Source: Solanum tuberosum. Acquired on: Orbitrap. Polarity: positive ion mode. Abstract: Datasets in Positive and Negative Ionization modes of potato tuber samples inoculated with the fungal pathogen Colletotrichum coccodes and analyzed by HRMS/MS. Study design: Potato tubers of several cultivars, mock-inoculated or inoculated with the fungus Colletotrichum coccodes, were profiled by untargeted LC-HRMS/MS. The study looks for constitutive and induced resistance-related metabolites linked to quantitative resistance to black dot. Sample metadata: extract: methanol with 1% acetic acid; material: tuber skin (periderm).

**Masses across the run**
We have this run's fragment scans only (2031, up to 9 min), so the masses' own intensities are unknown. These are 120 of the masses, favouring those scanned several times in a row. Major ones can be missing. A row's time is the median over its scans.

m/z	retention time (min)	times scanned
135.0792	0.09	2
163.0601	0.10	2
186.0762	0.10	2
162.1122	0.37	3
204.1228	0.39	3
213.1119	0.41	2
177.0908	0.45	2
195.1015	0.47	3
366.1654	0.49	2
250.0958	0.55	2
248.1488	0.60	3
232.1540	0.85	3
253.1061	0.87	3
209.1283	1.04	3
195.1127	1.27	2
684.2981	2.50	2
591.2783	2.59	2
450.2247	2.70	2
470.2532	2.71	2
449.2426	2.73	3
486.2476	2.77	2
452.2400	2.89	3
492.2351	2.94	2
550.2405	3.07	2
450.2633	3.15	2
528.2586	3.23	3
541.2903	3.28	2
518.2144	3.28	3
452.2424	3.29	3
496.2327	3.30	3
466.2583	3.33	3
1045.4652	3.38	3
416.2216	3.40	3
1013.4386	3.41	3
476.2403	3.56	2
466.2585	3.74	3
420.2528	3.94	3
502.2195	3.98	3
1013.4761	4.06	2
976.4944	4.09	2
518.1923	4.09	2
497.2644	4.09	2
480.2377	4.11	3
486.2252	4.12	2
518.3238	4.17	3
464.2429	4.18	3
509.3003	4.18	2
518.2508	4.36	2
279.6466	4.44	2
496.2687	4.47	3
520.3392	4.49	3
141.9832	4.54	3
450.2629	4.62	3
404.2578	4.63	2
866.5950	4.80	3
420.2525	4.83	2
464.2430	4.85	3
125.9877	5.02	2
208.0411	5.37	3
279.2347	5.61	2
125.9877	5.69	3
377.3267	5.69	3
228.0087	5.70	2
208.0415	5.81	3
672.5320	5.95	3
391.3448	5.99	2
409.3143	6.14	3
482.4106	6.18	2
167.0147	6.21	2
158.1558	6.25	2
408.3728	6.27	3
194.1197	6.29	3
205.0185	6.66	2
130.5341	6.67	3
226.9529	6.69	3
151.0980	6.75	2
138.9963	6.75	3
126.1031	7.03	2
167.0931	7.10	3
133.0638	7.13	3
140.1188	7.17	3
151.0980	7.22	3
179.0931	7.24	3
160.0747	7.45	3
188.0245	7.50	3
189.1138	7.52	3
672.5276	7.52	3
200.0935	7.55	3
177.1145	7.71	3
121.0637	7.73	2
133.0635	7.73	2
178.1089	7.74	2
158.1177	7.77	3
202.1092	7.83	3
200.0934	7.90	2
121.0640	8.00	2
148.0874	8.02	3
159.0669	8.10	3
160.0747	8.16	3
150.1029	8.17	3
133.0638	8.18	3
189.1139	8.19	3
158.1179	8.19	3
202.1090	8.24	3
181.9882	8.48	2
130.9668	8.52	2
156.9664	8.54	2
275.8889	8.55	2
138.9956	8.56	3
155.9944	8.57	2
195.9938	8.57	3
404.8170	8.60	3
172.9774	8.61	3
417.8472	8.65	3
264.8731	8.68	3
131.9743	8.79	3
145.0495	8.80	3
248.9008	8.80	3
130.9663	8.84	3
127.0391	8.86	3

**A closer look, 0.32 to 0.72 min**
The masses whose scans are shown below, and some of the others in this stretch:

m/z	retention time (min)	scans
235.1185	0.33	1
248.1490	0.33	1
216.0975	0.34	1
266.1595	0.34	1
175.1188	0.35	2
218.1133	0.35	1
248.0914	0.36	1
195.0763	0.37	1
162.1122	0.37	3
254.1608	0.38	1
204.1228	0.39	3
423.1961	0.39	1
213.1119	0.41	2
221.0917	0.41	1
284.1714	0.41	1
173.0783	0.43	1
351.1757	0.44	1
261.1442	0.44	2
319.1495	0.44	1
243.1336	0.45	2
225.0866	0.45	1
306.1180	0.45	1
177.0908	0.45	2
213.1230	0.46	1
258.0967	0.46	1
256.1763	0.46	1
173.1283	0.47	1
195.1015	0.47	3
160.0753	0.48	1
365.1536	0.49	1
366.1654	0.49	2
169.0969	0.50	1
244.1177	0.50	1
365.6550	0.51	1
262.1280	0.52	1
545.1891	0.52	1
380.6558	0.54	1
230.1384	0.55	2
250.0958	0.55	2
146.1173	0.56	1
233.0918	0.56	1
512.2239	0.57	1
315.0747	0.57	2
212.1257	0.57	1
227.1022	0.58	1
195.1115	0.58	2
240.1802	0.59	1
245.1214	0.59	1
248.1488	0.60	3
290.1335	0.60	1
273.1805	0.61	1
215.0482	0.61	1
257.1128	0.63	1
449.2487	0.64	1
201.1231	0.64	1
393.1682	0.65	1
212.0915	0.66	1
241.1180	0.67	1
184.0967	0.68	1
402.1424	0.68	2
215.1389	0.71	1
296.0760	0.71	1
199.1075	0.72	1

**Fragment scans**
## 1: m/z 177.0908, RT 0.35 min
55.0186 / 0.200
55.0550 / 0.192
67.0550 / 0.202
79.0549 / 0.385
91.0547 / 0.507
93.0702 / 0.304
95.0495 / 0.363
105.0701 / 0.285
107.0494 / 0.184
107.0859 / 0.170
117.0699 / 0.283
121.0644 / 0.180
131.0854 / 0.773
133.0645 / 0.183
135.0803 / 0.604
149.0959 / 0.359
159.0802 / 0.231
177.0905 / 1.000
The ion is C11H13O2+. Estimated probability 1.00.
Fragment ions:
- 55.0186 C3H3O+
- 55.0550 C4H7+
- 67.0550 C5H7+
- 79.0549 C6H7+
- 91.0547 C7H7+
- 93.0702 C7H9+
- 95.0495 C6H7O+
- 105.0701 C8H9+
- 107.0494 C7H7O+
- 107.0859 C8H11+
- 117.0699 C9H9+
- 121.0644 C8H9O+
- 131.0854 C10H11+
- 133.0645 C9H9O+
- 135.0803 C9H11O+
- 149.0959 C10H13O+
- 159.0802 C11H11O+
- 177.0905 C11H13O2+ precursor

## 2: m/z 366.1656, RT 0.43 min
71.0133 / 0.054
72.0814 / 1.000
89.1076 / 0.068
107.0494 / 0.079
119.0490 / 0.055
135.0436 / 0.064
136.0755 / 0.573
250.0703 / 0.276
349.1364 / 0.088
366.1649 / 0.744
Tentatively Cathestatin B, NCCCCNC(=O)C(Cc1ccc(O)cc1)NC(=O)C1OC1C(=O)O (C17H23N3O6, [M+H]+). Estimated probability 0.54. Class: Carboxylic acids and derivatives.
Candidates for C17H23N3O6 [M+H]+, with the chance of each:
- Cathestatin B, NCCCCNC(=O)C(Cc1ccc(O)cc1)NC(=O)C1OC1C(=O)O (0.54)
- other (0.46)
Fragment ions:
- 71.0133 C3H3O2+
- 72.0814 C4H10N+
- 89.1076 C4H13N2+
- 107.0494 C7H7O+
- 119.0490 C8H7O+
- 135.0436 C8H7O2+
- 136.0755 C8H10NO+
- 366.1649 C17H24N3O6+ precursor

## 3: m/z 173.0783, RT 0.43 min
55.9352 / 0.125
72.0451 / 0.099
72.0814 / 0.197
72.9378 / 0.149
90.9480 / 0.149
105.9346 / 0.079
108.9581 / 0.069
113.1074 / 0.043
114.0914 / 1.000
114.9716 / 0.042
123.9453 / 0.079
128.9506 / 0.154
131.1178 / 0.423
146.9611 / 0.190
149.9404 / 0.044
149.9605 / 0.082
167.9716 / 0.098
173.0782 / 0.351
Likely inorganic or metal-containing ion. This scan alone may not settle the call. Estimated probability 0.78.

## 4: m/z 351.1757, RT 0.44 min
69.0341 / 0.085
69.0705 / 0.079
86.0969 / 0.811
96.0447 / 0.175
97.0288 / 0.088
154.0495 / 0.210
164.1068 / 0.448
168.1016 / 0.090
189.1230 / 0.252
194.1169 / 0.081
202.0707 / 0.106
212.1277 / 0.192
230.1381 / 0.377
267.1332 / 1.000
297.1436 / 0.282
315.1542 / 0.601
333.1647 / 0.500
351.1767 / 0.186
Ion C14H27N2O8+, likely [M+H]+ of C14H26N2O8; structure open.

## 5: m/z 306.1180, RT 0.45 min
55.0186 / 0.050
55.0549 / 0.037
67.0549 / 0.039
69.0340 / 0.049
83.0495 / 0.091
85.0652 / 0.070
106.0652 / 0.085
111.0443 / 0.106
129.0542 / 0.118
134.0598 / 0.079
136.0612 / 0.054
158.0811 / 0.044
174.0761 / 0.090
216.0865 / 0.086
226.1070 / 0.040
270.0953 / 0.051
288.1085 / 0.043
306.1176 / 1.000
Tentative composition C12H20NO8+. This ion alone may not settle the call. Estimated probability 0.82.
Fragment ions:
- 55.0186 C3H3O+
- 55.0549 C4H7+
- 67.0549 C5H7+
- 69.0340 C4H5O+
- 83.0495 C5H7O+
- 85.0652 C5H9O+
- 106.0652 C7H8N+
- 111.0443 C6H7O2+
- 129.0542 C6H9O3+
- 134.0598 C8H8NO+
- 136.0612 C4H10NO4+
- 158.0811 C7H12NO3+
- 174.0761 C7H12NO4+
- 216.0865 C9H14NO5+
- 226.1070 C11H16NO4+
- 288.1085 C12H18NO7+
- 306.1176 C12H20NO8+ precursor

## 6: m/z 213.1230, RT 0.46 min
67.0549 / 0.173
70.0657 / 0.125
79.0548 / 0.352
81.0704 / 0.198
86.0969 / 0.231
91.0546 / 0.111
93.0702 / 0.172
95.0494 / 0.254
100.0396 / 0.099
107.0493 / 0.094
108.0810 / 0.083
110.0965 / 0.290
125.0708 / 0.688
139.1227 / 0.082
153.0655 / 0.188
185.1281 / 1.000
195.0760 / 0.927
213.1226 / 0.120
Ion C10H17N2O3+, likely [M+H]+ of C10H16N2O3; structure open. Estimated probability 0.76.
Fragment ions:
- 67.0549 C5H7+
- 70.0657 C4H8N+
- 79.0548 C6H7+
- 81.0704 C6H9+
- 86.0969 C5H12N+
- 91.0546 C7H7+
- 93.0702 C7H9+
- 95.0494 C6H7O+
- 100.0396 C4H6NO2+
- 107.0493 C7H7O+
- 108.0810 C7H10N+
- 110.0965 C7H12N+
- 125.0708 C6H9N2O+
- 139.1227 C8H15N2+
- 153.0655 C7H9N2O2+
- 185.1281 C9H17N2O2+
- 213.1226 C10H17N2O3+ precursor

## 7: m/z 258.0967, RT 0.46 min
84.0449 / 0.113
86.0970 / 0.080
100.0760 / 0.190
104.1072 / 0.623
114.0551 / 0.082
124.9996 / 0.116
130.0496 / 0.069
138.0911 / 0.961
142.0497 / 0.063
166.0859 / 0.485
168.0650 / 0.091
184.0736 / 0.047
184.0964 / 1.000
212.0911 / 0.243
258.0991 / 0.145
Ion C11H16NO6+, likely [M+H]+ of C11H15NO6; structure open. Estimated probability 0.86. Class: Carboxylic acids and derivatives.
Candidates for C11H15NO6 [M+H]+, with the chance of each:
- 2-(3,4-dimethyl-2,5-dioxopyrrolidin-1-yl)pentanedioic acid, CC1C(=O)N(C(CCC(=O)O)C(=O)O)C(=O)C1C (0.12)
- 2-(4-methyl-2,6-dioxopiperidin-1-yl)pentanedioic acid, CC1CC(=O)N(C(CCC(=O)O)C(=O)O)C(=O)C1 (0.10)
- O=C(O)C(=O)CCCCN1C(=O)CCC1C(=O)O (in silico) (0.06)
- other (0.72)
Fragment ions:
- 84.0449 C4H6NO+
- 86.0970 C5H12N+
- 100.0760 C5H10NO+
- 114.0551 C5H8NO2+
- 130.0496 C5H8NO3+
- 138.0911 C8H12NO+
- 142.0497 C6H8NO3+
- 166.0859 C9H12NO2+
- 168.0650 C8H10NO3+
- 184.0964 C9H14NO3+
- 258.0991 C11H16NO6+ precursor

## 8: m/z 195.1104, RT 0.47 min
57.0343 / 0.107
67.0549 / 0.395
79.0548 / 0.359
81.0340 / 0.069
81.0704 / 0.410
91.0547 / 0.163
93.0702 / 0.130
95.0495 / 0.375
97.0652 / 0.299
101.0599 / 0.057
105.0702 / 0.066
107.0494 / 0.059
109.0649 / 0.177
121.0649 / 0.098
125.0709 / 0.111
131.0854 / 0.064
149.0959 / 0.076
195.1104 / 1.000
Likely N-(4-acetamidobutyl)acetamide, CC(=O)NCCCCNC(C)=O (C8H16N2O2, [M+Na]+). Estimated probability 0.73. Class: Carboxylic acids and derivatives. This ion alone may not settle the call.
Fragment ions:
- 57.0343 C3H5O+
- 67.0549 C5H7+
- 79.0548 C6H7+
- 81.0340 C5H5O+
- 81.0704 C6H9+
- 91.0547 C7H7+
- 93.0702 C7H9+
- 95.0495 C6H7O+
- 97.0652 C6H9O+
- 101.0599 C5H9O2+
- 105.0702 C8H9+
- 107.0494 C7H7O+
- 109.0649 C7H9O+
- 121.0649 C8H9O+
- 125.0709 C6H9N2O+
- 195.1104 C8H16N2NaO2+ precursor

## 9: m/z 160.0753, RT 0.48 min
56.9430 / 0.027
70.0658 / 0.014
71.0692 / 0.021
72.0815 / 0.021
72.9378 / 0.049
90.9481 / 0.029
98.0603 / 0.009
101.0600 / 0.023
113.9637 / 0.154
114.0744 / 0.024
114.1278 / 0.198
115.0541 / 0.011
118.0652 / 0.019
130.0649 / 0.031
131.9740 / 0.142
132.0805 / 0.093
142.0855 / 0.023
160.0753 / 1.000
Ion C10H10NO+, likely [M+H]+ of C10H9NO; structure open.

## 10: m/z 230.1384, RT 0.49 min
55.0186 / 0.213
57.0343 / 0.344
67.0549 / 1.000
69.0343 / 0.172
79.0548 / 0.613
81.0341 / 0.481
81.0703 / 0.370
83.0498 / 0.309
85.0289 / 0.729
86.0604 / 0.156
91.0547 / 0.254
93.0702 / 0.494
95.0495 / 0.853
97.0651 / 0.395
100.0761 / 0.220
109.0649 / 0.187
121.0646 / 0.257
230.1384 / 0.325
Lipid: CAR 4:1 (C11H19NO4, [M+H]+).
Fragment ions:
- 55.0186 C3H3O+
- 57.0343 C3H5O+
- 67.0549 C5H7+
- 69.0343 C4H5O+
- 79.0548 C6H7+
- 81.0341 C5H5O+
- 81.0703 C6H9+
- 83.0498 C5H7O+
- 85.0289 C4H5O2+
- 86.0604 C4H8NO+
- 91.0547 C7H7+
- 93.0702 C7H9+
- 95.0495 C6H7O+
- 97.0651 C6H9O+
- 100.0761 C5H10NO+
- 109.0649 C7H9O+
- 121.0646 C8H9O+
- 230.1384 C11H20NO4+ precursor

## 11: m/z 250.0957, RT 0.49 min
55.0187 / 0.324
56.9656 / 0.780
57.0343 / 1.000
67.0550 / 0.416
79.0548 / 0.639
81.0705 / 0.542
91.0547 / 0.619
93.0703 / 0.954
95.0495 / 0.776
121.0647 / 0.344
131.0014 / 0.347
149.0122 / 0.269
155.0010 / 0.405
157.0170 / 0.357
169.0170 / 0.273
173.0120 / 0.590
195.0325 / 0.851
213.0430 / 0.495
Low-mass fragments fit 95.0495 C6H7O+, 93.0703 C7H9+, 91.0547 C7H7+, 81.0705 C6H9+, 79.0548 C6H7+, 67.0550 C5H7+, 57.0343 C3H5O+, 55.0187 C3H3O+.

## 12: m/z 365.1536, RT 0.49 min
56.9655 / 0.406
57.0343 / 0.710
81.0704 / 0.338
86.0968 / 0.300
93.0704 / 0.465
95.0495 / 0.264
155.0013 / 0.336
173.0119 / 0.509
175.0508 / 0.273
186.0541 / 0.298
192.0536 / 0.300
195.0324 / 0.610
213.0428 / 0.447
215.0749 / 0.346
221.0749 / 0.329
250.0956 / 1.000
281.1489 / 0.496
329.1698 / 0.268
Likely metal adduct ion. Estimated probability 0.63.

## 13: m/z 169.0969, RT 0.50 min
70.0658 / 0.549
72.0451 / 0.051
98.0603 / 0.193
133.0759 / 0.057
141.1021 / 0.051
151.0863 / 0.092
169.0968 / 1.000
Likely Cyclo(-Ala-Pro), CC1N=C(O)C2CCCN2C1=O (C8H12N2O2, [M+H]+). Estimated probability 0.70. Class: Carboxylic acids and derivatives.
Candidates for C8H12N2O2 [M+H]+, with the chance of each:
- Cyclo(-Ala-Pro), CC1N=C(O)C2CCCN2C1=O (0.70)
- other (0.30)
Fragment ions:
- 70.0658 C4H8N+ pyrrolinium (proline/pyrrolidine immonium)
- 72.0451 C3H6NO+
- 98.0603 C5H8NO+
- 133.0759 C8H9N2+
- 141.1021 C7H13N2O+
- 151.0863 C8H11N2O+
- 169.0968 C8H13N2O2+ precursor

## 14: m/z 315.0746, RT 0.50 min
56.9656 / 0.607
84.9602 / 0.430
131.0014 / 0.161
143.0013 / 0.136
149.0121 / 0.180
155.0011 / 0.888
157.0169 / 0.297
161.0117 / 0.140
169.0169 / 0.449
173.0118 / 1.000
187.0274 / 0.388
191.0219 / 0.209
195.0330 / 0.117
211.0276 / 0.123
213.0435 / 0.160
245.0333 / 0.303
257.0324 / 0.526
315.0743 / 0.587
Likely calcium adduct ion: CaC12H19O7+. Estimated probability 0.70.

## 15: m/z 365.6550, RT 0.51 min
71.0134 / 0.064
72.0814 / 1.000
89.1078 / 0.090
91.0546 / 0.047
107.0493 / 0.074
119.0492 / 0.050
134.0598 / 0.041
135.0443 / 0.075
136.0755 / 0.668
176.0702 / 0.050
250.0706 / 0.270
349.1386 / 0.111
Low-mass fragments fit 107.0493 C7H7O+, 89.1078 C4H13N2+, 72.0814 C4H10N+, 71.0134 C3H3O2+.

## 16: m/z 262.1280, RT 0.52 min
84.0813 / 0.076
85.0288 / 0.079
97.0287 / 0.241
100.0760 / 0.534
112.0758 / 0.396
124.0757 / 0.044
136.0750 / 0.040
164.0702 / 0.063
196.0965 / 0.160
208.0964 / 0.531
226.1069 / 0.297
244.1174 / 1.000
Ion C11H20NO6+, likely [M+H]+ of C11H19NO6; structure open. Estimated probability 0.98. Class: Organooxygen compounds.
Candidates for C11H19NO6 [M+H]+, with the chance of each:
- O=C1CCCCN1CC1(O)OC(CO)C(O)C1O (in silico) (0.12)
- CC1CCC(=O)N1CC1(O)OCC(O)C(O)C1O (0.07)
- O=C1CCCCN1CC1(O)OCC(O)C(O)C1O (in silico) (0.05)
- O=C1CCCCN1C1OC(CO)C(O)C(O)C1O (0.05)
- other (0.71)
Fragment ions:
- 84.0813 C5H10N+
- 85.0288 C4H5O2+
- 97.0287 C5H5O2+
- 100.0760 C5H10NO+
- 112.0758 C6H10NO+
- 124.0757 C7H10NO+
- 164.0702 C9H10NO2+
- 196.0965 C10H14NO3+
- 208.0964 C11H14NO3+

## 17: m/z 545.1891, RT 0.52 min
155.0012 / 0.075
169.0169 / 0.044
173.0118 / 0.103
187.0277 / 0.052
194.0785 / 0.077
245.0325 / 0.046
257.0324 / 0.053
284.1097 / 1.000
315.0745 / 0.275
Formula candidates: C21H37O14S+, score 0.48.

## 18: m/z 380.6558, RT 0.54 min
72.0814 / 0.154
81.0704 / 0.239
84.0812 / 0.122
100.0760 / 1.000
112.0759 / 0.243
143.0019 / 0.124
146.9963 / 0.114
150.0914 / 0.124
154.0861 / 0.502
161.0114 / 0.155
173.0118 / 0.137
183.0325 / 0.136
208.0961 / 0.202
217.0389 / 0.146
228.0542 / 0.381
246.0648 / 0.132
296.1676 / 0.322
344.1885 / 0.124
Low-mass fragments fit 150.0914 C9H12NO+, 112.0759 C6H10NO+, 100.0760 C5H10NO+, 84.0812 C5H10N+, 81.0704 C6H9+, 72.0814 C4H10N+.

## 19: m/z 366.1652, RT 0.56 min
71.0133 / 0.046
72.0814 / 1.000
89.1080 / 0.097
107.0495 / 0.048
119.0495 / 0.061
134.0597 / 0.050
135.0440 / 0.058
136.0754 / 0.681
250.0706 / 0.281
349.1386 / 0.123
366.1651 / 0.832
The ion is C17H24N3O6+. Estimated probability 0.97. Class: Carboxylic acids and derivatives.
Fragment ions:
- 71.0133 C3H3O2+
- 72.0814 C4H10N+
- 89.1080 C4H13N2+
- 107.0495 C7H7O+
- 119.0495 C8H7O+
- 134.0597 C8H8NO+
- 135.0440 C8H7O2+
- 136.0754 C8H10NO+
- 250.0706 C12H12NO5+
- 366.1651 C17H24N3O6+ precursor

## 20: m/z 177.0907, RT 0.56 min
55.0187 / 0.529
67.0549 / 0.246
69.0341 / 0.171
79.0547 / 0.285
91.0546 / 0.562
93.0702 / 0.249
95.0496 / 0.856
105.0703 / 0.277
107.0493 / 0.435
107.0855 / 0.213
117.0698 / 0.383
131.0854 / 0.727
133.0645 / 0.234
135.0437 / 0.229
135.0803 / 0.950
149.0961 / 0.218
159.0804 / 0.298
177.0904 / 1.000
The ion is C11H13O2+. Estimated probability 1.00.
Fragment ions:
- 55.0187 C3H3O+
- 67.0549 C5H7+
- 69.0341 C4H5O+
- 79.0547 C6H7+
- 91.0546 C7H7+
- 93.0702 C7H9+
- 95.0496 C6H7O+
- 105.0703 C8H9+
- 107.0493 C7H7O+
- 107.0855 C8H11+
- 117.0698 C9H9+
- 131.0854 C10H11+
- 133.0645 C9H9O+
- 135.0437 C8H7O2+
- 135.0803 C9H11O+
- 149.0961 C10H13O+
- 159.0804 C11H11O+
- 177.0904 C11H13O2+ precursor

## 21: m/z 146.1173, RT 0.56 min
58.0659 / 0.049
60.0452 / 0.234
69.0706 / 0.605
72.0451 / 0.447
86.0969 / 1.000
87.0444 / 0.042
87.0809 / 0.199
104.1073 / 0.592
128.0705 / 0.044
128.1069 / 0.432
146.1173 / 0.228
The ion is C7H16NO2+. Estimated probability 1.00.
Fragment ions:
- 58.0659 C3H8N+
- 60.0452 C2H6NO+
- 69.0706 C5H9+
- 72.0451 C3H6NO+
- 86.0969 C5H12N+
- 87.0444 C4H7O2+
- 87.0809 C5H11O+
- 104.1073 C5H14NO+
- 128.1069 C7H14NO+
- 146.1173 C7H16NO2+ precursor

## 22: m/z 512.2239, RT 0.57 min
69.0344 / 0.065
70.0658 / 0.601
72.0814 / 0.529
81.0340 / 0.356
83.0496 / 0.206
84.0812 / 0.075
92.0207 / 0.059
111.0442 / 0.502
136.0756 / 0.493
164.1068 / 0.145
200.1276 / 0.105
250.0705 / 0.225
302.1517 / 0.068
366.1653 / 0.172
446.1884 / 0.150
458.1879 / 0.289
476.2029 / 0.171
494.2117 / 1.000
Precursor loses 2 H2O to 476.2029. Low-mass fragments fit 111.0442 C6H7O2+, 84.0812 C5H10N+, 83.0496 C5H7O+, 81.0340 C5H5O+, 72.0814 C4H10N+, 70.0658 C4H8N+.

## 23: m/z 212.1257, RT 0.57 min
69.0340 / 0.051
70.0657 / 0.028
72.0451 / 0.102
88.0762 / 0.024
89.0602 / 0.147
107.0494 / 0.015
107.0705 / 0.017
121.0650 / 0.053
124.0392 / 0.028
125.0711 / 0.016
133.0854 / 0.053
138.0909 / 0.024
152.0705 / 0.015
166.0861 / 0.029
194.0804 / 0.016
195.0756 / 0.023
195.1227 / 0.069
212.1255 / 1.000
Ion C9H19NNaO3+, likely [M+Na]+ of C9H19NO3; structure open. This ion alone may not settle the call. Estimated probability 0.82.
Fragment ions:
- 69.0340 C4H5O+
- 70.0657 C4H8N+
- 72.0451 C3H6NO+
- 88.0762 C4H10NO+
- 89.0602 C4H9O2+
- 107.0494 C7H7O+
- 107.0705 C4H11O3+
- 121.0650 C8H9O+
- 133.0854 C6H13O3+
- 138.0909 C8H12NO+
- 212.1255 C9H19NNaO3+ precursor

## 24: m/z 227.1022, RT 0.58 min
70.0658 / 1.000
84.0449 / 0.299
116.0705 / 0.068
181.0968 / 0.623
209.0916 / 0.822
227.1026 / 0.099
[M+H]+ of C10H14N2O4; a weak lead is Cyclo(Pro-Glu), O=C(O)CCC1NC(=O)C2CCCN2C1=O or something close to it. Estimated probability 0.59. Class: Carboxylic acids and derivatives.
Fragment ions:
- 70.0658 C4H8N+
- 84.0449 C4H6NO+
- 116.0705 C5H10NO2+
- 181.0968 C9H13N2O2+
- 209.0916 C10H13N2O3+
- 227.1026 C10H15N2O4+ precursor

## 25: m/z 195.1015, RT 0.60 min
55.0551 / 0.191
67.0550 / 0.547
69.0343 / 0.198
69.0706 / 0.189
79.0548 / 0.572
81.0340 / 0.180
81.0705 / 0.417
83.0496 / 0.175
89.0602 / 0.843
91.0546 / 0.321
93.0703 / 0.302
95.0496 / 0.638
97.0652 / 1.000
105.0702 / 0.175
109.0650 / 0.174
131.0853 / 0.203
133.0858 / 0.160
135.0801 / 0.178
The ion is C11H15O3+. Estimated probability 1.00.
Fragment ions:
- 55.0551 C4H7+
- 67.0550 C5H7+
- 69.0343 C4H5O+
- 69.0706 C5H9+
- 79.0548 C6H7+
- 81.0340 C5H5O+
- 81.0705 C6H9+
- 83.0496 C5H7O+
- 91.0546 C7H7+
- 93.0703 C7H9+
- 95.0496 C6H7O+
- 97.0652 C6H9O+
- 105.0702 C8H9+
- 109.0650 C7H9O+
- 131.0853 C10H11+
- 135.0801 C9H11O+

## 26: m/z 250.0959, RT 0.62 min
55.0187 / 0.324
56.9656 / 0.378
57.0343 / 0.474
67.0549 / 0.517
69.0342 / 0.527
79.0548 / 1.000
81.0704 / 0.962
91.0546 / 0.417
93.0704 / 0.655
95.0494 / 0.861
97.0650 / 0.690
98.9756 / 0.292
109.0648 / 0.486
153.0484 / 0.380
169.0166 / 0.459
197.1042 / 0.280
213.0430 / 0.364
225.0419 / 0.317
Low-mass fragments fit 109.0648 C7H9O+, 97.0650 C6H9O+, 95.0494 C6H7O+, 93.0704 C7H9+, 91.0546 C7H7+, 81.0704 C6H9+, 79.0548 C6H7+, 69.0342 C4H5O+, 67.0549 C5H7+, 57.0343 C3H5O+, 55.0187 C3H3O+.

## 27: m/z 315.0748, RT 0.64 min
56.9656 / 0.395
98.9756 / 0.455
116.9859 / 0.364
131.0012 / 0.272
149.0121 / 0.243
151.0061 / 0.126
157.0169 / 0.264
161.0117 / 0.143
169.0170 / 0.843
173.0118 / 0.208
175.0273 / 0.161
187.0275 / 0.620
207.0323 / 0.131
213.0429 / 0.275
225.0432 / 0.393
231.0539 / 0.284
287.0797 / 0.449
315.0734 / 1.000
Likely calcium adduct ion: CaC13H18NO4Na+. Estimated probability 0.67.

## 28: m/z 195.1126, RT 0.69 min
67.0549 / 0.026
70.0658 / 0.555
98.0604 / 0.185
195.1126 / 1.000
[M+H]+ of C10H14N2O2; a weak lead is O=C1C2CCCN2C(=O)C2CCCN12 or something close to it. Estimated probability 0.66.
Fragment ions:
- 67.0549 C5H7+
- 70.0658 C4H8N+
- 98.0604 C5H8NO+
- 195.1126 C10H15N2O2+ precursor

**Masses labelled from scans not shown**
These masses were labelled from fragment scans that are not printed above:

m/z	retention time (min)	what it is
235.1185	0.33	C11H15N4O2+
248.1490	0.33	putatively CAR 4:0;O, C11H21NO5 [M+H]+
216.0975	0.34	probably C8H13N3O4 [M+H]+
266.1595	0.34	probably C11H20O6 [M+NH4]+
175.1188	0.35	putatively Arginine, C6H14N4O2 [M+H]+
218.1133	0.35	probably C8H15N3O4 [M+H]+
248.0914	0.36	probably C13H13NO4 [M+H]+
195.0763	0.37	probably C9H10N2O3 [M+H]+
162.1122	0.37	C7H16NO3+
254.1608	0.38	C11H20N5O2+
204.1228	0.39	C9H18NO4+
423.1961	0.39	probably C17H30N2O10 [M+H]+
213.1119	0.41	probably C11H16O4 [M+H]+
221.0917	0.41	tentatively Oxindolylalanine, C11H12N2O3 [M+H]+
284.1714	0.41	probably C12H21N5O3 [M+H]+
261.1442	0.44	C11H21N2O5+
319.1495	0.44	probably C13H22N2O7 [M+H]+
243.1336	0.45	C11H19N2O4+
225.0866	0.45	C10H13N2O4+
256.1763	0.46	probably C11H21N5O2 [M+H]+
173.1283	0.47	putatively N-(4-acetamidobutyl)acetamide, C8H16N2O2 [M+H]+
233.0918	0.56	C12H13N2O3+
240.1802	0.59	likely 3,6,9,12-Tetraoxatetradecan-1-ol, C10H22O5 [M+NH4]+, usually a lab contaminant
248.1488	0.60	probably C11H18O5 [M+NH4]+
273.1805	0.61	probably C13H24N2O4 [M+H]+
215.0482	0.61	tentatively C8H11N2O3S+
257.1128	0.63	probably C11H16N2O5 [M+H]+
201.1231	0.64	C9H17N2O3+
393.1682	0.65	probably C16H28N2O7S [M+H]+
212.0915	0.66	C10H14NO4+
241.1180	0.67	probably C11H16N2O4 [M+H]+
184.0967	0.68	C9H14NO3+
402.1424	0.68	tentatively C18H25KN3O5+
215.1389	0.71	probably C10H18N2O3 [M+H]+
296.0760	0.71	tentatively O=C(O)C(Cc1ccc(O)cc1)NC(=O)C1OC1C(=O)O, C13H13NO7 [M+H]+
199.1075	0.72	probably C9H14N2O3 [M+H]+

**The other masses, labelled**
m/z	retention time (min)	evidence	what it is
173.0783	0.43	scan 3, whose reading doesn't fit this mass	unassigned
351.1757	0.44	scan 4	probably C14H26N2O8 [M+H]+
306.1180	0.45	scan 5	tentatively C12H20NO8+
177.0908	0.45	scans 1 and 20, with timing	probably [M+H-2H2O]+ of the molecule that gives 213.1119 (C11H16O4)
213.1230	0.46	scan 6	probably C10H16N2O3 [M+H]+
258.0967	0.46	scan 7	probably C11H15NO6 [M+H]+
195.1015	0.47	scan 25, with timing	probably [M+H-H2O]+ of the molecule that gives 213.1119 (C11H16O4)
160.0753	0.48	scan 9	probably C10H9NO [M+H]+
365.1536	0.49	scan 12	probably a metal adduct ion
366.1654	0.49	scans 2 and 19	tentatively Cathestatin B, C17H23N3O6 [M+H]+
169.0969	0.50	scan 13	likely Cyclo(-Ala-Pro), C8H12N2O2 [M+H]+
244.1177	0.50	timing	probably [M+H-H2O]+ of the molecule that gives 262.1280 (C11H19NO6)
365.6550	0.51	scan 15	unassigned
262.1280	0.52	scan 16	probably C11H19NO6 [M+H]+
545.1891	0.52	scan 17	unassigned
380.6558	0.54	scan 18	unassigned
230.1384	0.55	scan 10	CAR 4:1, C11H19NO4 [M+H]+
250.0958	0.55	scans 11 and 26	unassigned
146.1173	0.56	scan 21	C7H16NO2+
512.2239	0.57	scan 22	unassigned
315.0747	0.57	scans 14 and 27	probably a calcium adduct ion
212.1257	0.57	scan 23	probably C9H19NO3 [M+Na]+
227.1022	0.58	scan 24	tentatively Cyclo(Pro-Glu) or an isomer, C10H14N2O4 [M+H]+
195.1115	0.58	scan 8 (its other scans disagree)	likely N-(4-acetamidobutyl)acetamide, C8H16N2O2 [M+Na]+
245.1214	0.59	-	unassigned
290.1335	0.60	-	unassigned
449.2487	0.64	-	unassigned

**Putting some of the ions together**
- At 0.41 min, 3 masses probably come from one molecule, C11H16O4: 213.1119 [M+H]+, 195.1015 [M+H-H2O]+ and 177.0908 [M+H-2H2O]+.
- At 0.52 min, 2 masses probably come from one molecule, C11H19NO6: 262.1280 [M+H]+ and 244.1177 [M+H-H2O]+.